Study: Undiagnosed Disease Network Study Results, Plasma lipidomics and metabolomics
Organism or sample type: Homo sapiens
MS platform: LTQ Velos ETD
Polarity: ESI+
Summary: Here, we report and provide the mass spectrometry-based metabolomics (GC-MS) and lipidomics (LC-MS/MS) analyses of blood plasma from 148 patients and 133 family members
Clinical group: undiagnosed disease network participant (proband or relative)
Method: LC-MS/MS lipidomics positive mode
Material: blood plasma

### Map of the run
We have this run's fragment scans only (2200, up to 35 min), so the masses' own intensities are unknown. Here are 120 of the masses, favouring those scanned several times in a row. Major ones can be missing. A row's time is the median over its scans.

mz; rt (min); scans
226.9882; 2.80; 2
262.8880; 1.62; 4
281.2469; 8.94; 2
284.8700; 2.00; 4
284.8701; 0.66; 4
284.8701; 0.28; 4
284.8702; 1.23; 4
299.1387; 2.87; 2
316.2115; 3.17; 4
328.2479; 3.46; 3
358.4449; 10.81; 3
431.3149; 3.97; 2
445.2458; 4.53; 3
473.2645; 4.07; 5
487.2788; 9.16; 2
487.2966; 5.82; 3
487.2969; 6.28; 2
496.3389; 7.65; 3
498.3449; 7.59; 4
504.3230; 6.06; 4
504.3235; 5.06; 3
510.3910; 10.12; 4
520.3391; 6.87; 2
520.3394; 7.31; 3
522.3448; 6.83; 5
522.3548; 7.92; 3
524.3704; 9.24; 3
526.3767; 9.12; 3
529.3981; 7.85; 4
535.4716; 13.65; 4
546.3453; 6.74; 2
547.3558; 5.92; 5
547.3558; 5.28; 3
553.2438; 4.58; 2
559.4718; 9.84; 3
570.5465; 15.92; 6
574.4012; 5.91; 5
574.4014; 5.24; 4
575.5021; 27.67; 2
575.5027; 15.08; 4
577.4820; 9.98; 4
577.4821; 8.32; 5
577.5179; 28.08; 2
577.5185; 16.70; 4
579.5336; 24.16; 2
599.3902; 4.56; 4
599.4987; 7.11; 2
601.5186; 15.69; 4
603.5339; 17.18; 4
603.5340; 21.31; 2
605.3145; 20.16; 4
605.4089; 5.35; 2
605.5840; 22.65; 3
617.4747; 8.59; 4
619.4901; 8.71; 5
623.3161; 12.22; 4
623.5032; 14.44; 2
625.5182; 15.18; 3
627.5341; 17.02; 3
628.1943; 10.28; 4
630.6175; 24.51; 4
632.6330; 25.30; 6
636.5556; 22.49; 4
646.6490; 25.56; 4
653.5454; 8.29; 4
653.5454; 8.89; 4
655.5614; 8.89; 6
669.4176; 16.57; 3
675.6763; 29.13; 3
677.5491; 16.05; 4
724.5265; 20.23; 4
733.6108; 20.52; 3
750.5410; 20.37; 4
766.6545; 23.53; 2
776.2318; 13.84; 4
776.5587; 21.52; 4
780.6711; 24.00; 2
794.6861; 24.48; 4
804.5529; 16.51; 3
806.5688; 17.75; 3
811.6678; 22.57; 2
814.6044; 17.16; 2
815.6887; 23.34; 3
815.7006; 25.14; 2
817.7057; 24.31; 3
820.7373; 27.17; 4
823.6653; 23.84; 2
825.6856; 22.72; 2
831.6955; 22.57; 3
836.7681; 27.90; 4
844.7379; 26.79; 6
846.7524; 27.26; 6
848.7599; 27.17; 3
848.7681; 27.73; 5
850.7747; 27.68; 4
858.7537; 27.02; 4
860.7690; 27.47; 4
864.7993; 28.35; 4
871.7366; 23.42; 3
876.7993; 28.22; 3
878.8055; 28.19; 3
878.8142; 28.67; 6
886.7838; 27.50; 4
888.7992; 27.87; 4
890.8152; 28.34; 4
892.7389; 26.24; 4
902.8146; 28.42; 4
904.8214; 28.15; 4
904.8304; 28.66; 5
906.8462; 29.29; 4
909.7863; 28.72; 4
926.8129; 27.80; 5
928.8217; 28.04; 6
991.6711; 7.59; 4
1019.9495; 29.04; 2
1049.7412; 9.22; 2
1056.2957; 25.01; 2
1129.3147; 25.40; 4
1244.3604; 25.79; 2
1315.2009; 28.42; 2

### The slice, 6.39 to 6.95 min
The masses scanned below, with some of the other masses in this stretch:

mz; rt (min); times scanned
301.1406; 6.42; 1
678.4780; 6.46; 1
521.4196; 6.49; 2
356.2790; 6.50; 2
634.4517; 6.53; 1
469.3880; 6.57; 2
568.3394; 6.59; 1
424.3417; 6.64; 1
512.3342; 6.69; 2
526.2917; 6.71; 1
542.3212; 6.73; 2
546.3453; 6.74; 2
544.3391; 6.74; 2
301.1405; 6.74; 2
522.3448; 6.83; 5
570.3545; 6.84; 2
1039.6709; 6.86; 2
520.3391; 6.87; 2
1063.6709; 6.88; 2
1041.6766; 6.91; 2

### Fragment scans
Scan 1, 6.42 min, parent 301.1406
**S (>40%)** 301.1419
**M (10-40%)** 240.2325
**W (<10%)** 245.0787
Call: Composition C16H22NaO4+; not identified further. This ion alone may not settle the call.

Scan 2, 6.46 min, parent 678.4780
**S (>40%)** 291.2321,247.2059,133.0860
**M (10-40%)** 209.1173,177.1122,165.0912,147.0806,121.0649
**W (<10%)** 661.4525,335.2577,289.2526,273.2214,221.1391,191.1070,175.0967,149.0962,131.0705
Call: [M+NH4]+ of C35H64O11; a weak lead is CCCCCCCCCc1ccc(OCCOCCOCCOCCOCCOCCOCCOCCOCCOCCO)cc1 or something close to it. Class: Phenol ethers.
Chance of each structure for C35H64O11 [M+NH4]+:
CCCCCCCCCc1ccc(OCCOCCOCCOCCOCCOCCOCCOCCOCCOCCO)cc1 0.34
CC(C)CC(C)CC(C)c1ccc(OCCOCCOCCOCCOCCOCCOCCOCCOCCOCCO)cc1 0.06
CCC(C)CCC(CC)c1ccc(OCCOCCOCCOCCOCCOCCOCCOCCOCCOCCO)cc1 0.06
CCCCCCC(C)(C)c1ccc(OCCOCCOCCOCCOCCOCCOCCOCCOCCOCCO)cc1 0.04
CC(C)CCCCCCc1ccc(OCCOCCOCCOCCOCCOCCOCCOCCOCCOCCO)cc1 0.03
something else 0.47
Peak formulas, by exact mass:
661.4525 C35H65O11+ (loss of NH3)
335.2577 C21H35O3+
291.2321 C19H31O2+
289.2526 C20H33O+
273.2214 C19H29O+
247.2059 C17H27O+
221.1391 C10H21O5+
209.1173 C12H17O3+
191.1070 C12H15O2+
177.1122 C8H17O4+
175.0967 C8H15O4+
165.0912 C10H13O2+
149.0962 C10H13O+
147.0806 C10H11O+
133.0860 C6H13O3+
131.0705 C6H11O3+
121.0649 C8H9O+

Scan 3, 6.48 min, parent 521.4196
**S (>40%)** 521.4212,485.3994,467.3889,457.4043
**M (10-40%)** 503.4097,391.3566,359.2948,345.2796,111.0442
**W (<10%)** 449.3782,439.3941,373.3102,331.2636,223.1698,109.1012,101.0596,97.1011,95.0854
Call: Ion formula probably C32H57O5+.
Peak formulas, by exact mass:
521.4212 C32H57O5+ precursor
503.4097 C32H55O4+ (loss of H2O)
485.3994 C32H53O3+ (loss of 2 H2O)
467.3889 C32H51O2+ (loss of 3 H2O)
457.4043 C31H53O2+ (loss of CH2O2 + H2O)
449.3782 C32H49O+
439.3941 C31H51O+
391.3566 C26H47O2+
373.3102 C25H41O2+
359.2948 C24H39O2+
345.2796 C23H37O2+
331.2636 C22H35O2+
223.1698 C14H23O2+
111.0442 C6H7O2+
109.1012 C8H13+
101.0596 C5H9O2+
97.1011 C7H13+
95.0854 C7H11+

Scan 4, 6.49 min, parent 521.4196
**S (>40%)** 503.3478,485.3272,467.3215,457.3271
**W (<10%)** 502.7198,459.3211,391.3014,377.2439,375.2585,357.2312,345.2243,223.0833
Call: Ion formula probably C32H57O5+. This scan alone may not settle the call. Much of the strong signal is not assigned to this ion.

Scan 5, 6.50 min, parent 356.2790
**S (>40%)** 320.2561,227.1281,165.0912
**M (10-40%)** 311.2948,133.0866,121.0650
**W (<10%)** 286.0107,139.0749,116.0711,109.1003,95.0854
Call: Tentatively CC(C)(C)CC(C)(C)c1ccc(OCCOCCOCCO)cc1 (C20H34O4, [M+NH4]+).
Chance of each structure for C20H34O4 [M+NH4]+:
CC(C)(C)CC(C)(C)c1ccc(OCCOCCOCCO)cc1 0.67
CCCCCC(C)(C)c1ccc(OCCOCCOCCO)cc1 0.03
something else 0.30
Peak formulas, by exact mass:
227.1281 C12H19O4+
165.0912 C10H13O2+
139.0749 C8H11O2+
121.0650 C8H9O+
109.1003 C8H13+
95.0854 C7H11+

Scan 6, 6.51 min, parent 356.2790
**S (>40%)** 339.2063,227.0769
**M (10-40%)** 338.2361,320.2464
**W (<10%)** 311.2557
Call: Ion formula probably C20H38NO4+. This scan alone may not settle the call. Much of the strong signal is not assigned to this ion.

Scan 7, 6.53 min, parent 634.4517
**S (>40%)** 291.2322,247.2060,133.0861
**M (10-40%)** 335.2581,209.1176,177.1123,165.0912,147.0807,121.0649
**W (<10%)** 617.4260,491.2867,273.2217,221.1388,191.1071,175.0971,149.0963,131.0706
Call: Tentatively Nonoxynol-9, CCCCCCCCCc1ccc(OCCOCCOCCOCCOCCOCCOCCOCCOCCO)cc1 (C33H60O10, [M+NH4]+). Class: Phenol ethers.
Chance of each structure for C33H60O10 [M+NH4]+:
Nonoxynol-9, CCCCCCCCCc1ccc(OCCOCCOCCOCCOCCOCCOCCOCCOCCO)cc1 0.52
CCC(C)CCC(CC)c1ccc(OCCOCCOCCOCCOCCOCCOCCOCCOCCO)cc1 0.07
CCC(C)CC(C)(CC)c1ccc(OCCOCCOCCOCCOCCOCCOCCOCCOCCO)cc1 0.06
CCCCCCC(C)(C)c1ccc(OCCOCCOCCOCCOCCOCCOCCOCCOCCO)cc1 0.05
something else 0.30
Peak formulas, by exact mass:
617.4260 C33H61O10+ (loss of NH3)
491.2867 C24H43O10+
335.2581 C21H35O3+
291.2322 C19H31O2+
273.2217 C19H29O+
247.2060 C17H27O+
221.1388 C10H21O5+
209.1176 C12H17O3+
191.1071 C12H15O2+
177.1123 C8H17O4+
175.0971 C8H15O4+
165.0912 C10H13O2+
149.0963 C10H13O+
147.0807 C10H11O+
133.0861 C6H13O3+
131.0706 C6H11O3+
121.0649 C8H9O+

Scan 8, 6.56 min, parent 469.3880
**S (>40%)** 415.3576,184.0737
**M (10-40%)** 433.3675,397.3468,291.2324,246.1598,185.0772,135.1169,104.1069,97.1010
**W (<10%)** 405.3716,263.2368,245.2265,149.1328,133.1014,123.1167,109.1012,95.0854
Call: Losses from the precursor: 2 H2O to 433.3675, 3 H2O to 415.3576. By mass alone: 149.1328 C11H17+, 135.1169 C10H15+, 133.1014 C10H13+, 123.1167 C9H15+, 109.1012 C8H13+, 104.1069 C5H14NO+, 97.1010 C7H13+, 95.0854 C7H11+. Formula: undetermined. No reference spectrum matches.

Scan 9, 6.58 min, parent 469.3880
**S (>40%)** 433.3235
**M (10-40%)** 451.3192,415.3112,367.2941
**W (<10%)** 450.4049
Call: Ion formula probably C28H53O5+. This scan alone may not settle the call. Much of the strong signal is not assigned to this ion.

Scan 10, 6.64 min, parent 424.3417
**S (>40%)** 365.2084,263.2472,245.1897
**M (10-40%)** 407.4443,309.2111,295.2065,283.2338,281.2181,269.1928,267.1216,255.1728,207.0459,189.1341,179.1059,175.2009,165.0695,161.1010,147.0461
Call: Ion formula probably C25H46NO4+. This scan alone may not settle the call. Much of the strong signal is not assigned to this ion.

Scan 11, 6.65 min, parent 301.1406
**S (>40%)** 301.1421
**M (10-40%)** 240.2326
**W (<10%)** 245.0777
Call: Ion formula probably C16H22NaO4+.

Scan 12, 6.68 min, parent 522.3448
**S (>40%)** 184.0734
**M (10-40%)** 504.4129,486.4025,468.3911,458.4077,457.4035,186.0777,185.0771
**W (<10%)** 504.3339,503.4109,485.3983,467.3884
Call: Ion formula probably C26H51NO7P+. The selected precursor is its M+2 isotope peak.

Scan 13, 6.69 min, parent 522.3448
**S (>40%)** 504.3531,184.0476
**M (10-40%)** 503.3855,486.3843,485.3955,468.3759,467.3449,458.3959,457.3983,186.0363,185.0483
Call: Ion formula probably C26H51NO7P+. The selected precursor is its M+2 isotope peak.

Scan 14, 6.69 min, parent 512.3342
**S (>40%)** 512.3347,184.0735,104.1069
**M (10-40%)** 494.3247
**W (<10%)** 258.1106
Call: A weak lead: LPC 16:0;O, C24H50NO8P, [M+H]+.
Peak formulas, by exact mass:
512.3347 C24H51NO8P+ precursor
494.3247 C24H49NO7P+ (loss of H2O)
258.1106 C8H21NO6P+
184.0735 C5H15NO4P+
104.1069 C5H14NO+

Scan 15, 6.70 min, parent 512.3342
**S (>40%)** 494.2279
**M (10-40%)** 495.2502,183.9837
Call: Composition C24H51NO8P+; not identified further. This scan alone may not settle the call. Much of the strong signal is not assigned to this ion.

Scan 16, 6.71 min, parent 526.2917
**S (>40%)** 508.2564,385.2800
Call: Ion formula probably C27H45NO7P+. This scan alone may not settle the call.

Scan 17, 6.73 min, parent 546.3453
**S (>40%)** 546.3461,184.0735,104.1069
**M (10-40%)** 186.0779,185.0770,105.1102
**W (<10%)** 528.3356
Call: Ion formula probably C28H51NO7P+. The selected precursor is its M+2 isotope peak.

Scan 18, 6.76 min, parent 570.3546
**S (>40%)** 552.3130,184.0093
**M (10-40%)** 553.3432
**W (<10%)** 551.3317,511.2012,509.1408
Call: Composition C30H53NO7P+; not identified further. This scan alone may not settle the call. Much of the strong signal is not assigned to this ion.

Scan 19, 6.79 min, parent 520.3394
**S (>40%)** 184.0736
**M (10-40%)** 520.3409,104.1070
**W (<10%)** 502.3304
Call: LPC 18:2, C26H50NO7P, [M+H]+; lysophosphatidylcholine by its class-specific fragments. Double-bond position and branching are not determined.
Peak formulas, by exact mass:
520.3409 C26H51NO7P+ precursor
502.3304 C26H49NO6P+ (loss of H2O)
184.0736 C5H15NO4P+
104.1070 C5H14NO+

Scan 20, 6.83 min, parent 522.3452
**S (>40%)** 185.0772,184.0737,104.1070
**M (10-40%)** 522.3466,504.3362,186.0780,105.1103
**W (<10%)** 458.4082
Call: Probably LPC 18:2, C26H50NO7P, as [M+H]+. The selected precursor is its M+2 isotope peak.

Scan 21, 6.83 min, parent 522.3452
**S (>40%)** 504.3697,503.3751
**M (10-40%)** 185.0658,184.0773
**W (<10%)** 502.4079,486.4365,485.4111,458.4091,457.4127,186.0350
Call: Ion formula probably C26H51NO7P+. The selected precursor is its M+2 isotope peak.

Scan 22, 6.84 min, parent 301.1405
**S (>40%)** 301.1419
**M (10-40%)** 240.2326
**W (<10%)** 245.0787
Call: Ion formula probably C16H22NaO4+. This scan alone may not settle the call.

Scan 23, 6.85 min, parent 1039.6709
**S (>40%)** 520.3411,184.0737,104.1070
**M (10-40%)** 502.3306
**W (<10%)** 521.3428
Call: Appears at about the same time as scan 19, and together they fit one molecule, C26H50NO7P, as [M+H]+ there and [2M+H]+ here. The ion is then C52H101N2O14P2+.
Peak formulas, by exact mass:
184.0737 C5H15NO4P+
104.1070 C5H14NO+

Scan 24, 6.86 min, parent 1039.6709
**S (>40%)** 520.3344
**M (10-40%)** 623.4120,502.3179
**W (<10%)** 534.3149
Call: Comes out with scan 19, and together they fit one molecule, C26H50NO7P, as [M+H]+ there and [2M+H]+ here. That would make the ion C52H101N2O14P2+.

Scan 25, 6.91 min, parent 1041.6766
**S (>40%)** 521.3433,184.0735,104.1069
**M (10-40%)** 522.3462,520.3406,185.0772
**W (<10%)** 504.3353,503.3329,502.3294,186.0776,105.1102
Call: Ion formula probably C52H101N2O14P2+. The selected precursor is its M+2 isotope peak.

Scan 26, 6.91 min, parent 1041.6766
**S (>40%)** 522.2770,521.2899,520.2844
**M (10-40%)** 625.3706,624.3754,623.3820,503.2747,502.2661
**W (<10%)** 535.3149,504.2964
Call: Ion formula probably C52H101N2O14P2+. The selected precursor is its M+2 isotope peak.

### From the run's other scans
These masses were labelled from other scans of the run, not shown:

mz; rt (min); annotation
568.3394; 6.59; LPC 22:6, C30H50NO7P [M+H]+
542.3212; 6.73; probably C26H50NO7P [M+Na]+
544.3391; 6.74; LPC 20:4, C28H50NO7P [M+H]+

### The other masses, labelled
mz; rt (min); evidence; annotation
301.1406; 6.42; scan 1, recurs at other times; probably C16H22NaO4+ (perhaps background, or a peak's tail)
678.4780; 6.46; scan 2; tentatively CCCCCCCCCc1ccc(OCCOCCOCCOCCOCCOCCOCCOCCOCCOCCO)cc1 or an isomer, C35H64O11 [M+NH4]+, usually a lab contaminant
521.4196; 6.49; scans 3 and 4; tentatively C32H57O5+
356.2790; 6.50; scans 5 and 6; tentatively CC(C)(C)CC(C)(C)c1ccc(OCCOCCOCCO)cc1, C20H34O4 [M+NH4]+, usually a lab contaminant
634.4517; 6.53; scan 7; tentatively Nonoxynol-9, C33H60O10 [M+NH4]+, usually a lab contaminant
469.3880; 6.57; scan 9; tentatively C28H53O5+ (the spectrum may be mixed)
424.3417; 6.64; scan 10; tentatively C25H46NO4+ (the spectrum may be mixed)
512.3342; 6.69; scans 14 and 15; tentatively LPC 16:0;O, C24H50NO8P [M+H]+
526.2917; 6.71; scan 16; tentatively C27H45NO7P+
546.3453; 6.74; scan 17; perhaps an isotope peak of C28H51NO7P+
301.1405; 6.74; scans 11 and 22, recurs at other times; tentatively C16H22NaO4+ (perhaps background, or a peak's tail)
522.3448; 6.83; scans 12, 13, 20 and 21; perhaps an isotope peak of C26H51NO7P+
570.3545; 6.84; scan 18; probably C30H53NO7P+ (the spectrum may be mixed)
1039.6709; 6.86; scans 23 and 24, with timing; probably [2M+H]+ of the molecule that gives 520.3391 (LPC 18:2)
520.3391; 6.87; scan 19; LPC 18:2, C26H50NO7P [M+H]+
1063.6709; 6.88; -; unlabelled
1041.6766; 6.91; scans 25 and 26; perhaps an isotope peak of C52H101N2O14P2+

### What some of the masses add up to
- At 6.87 min, 2 masses probably come from one molecule, LPC 18:2 (C26H50NO7P): 520.3391 [M+H]+ and 1039.6709 [2M+H]+.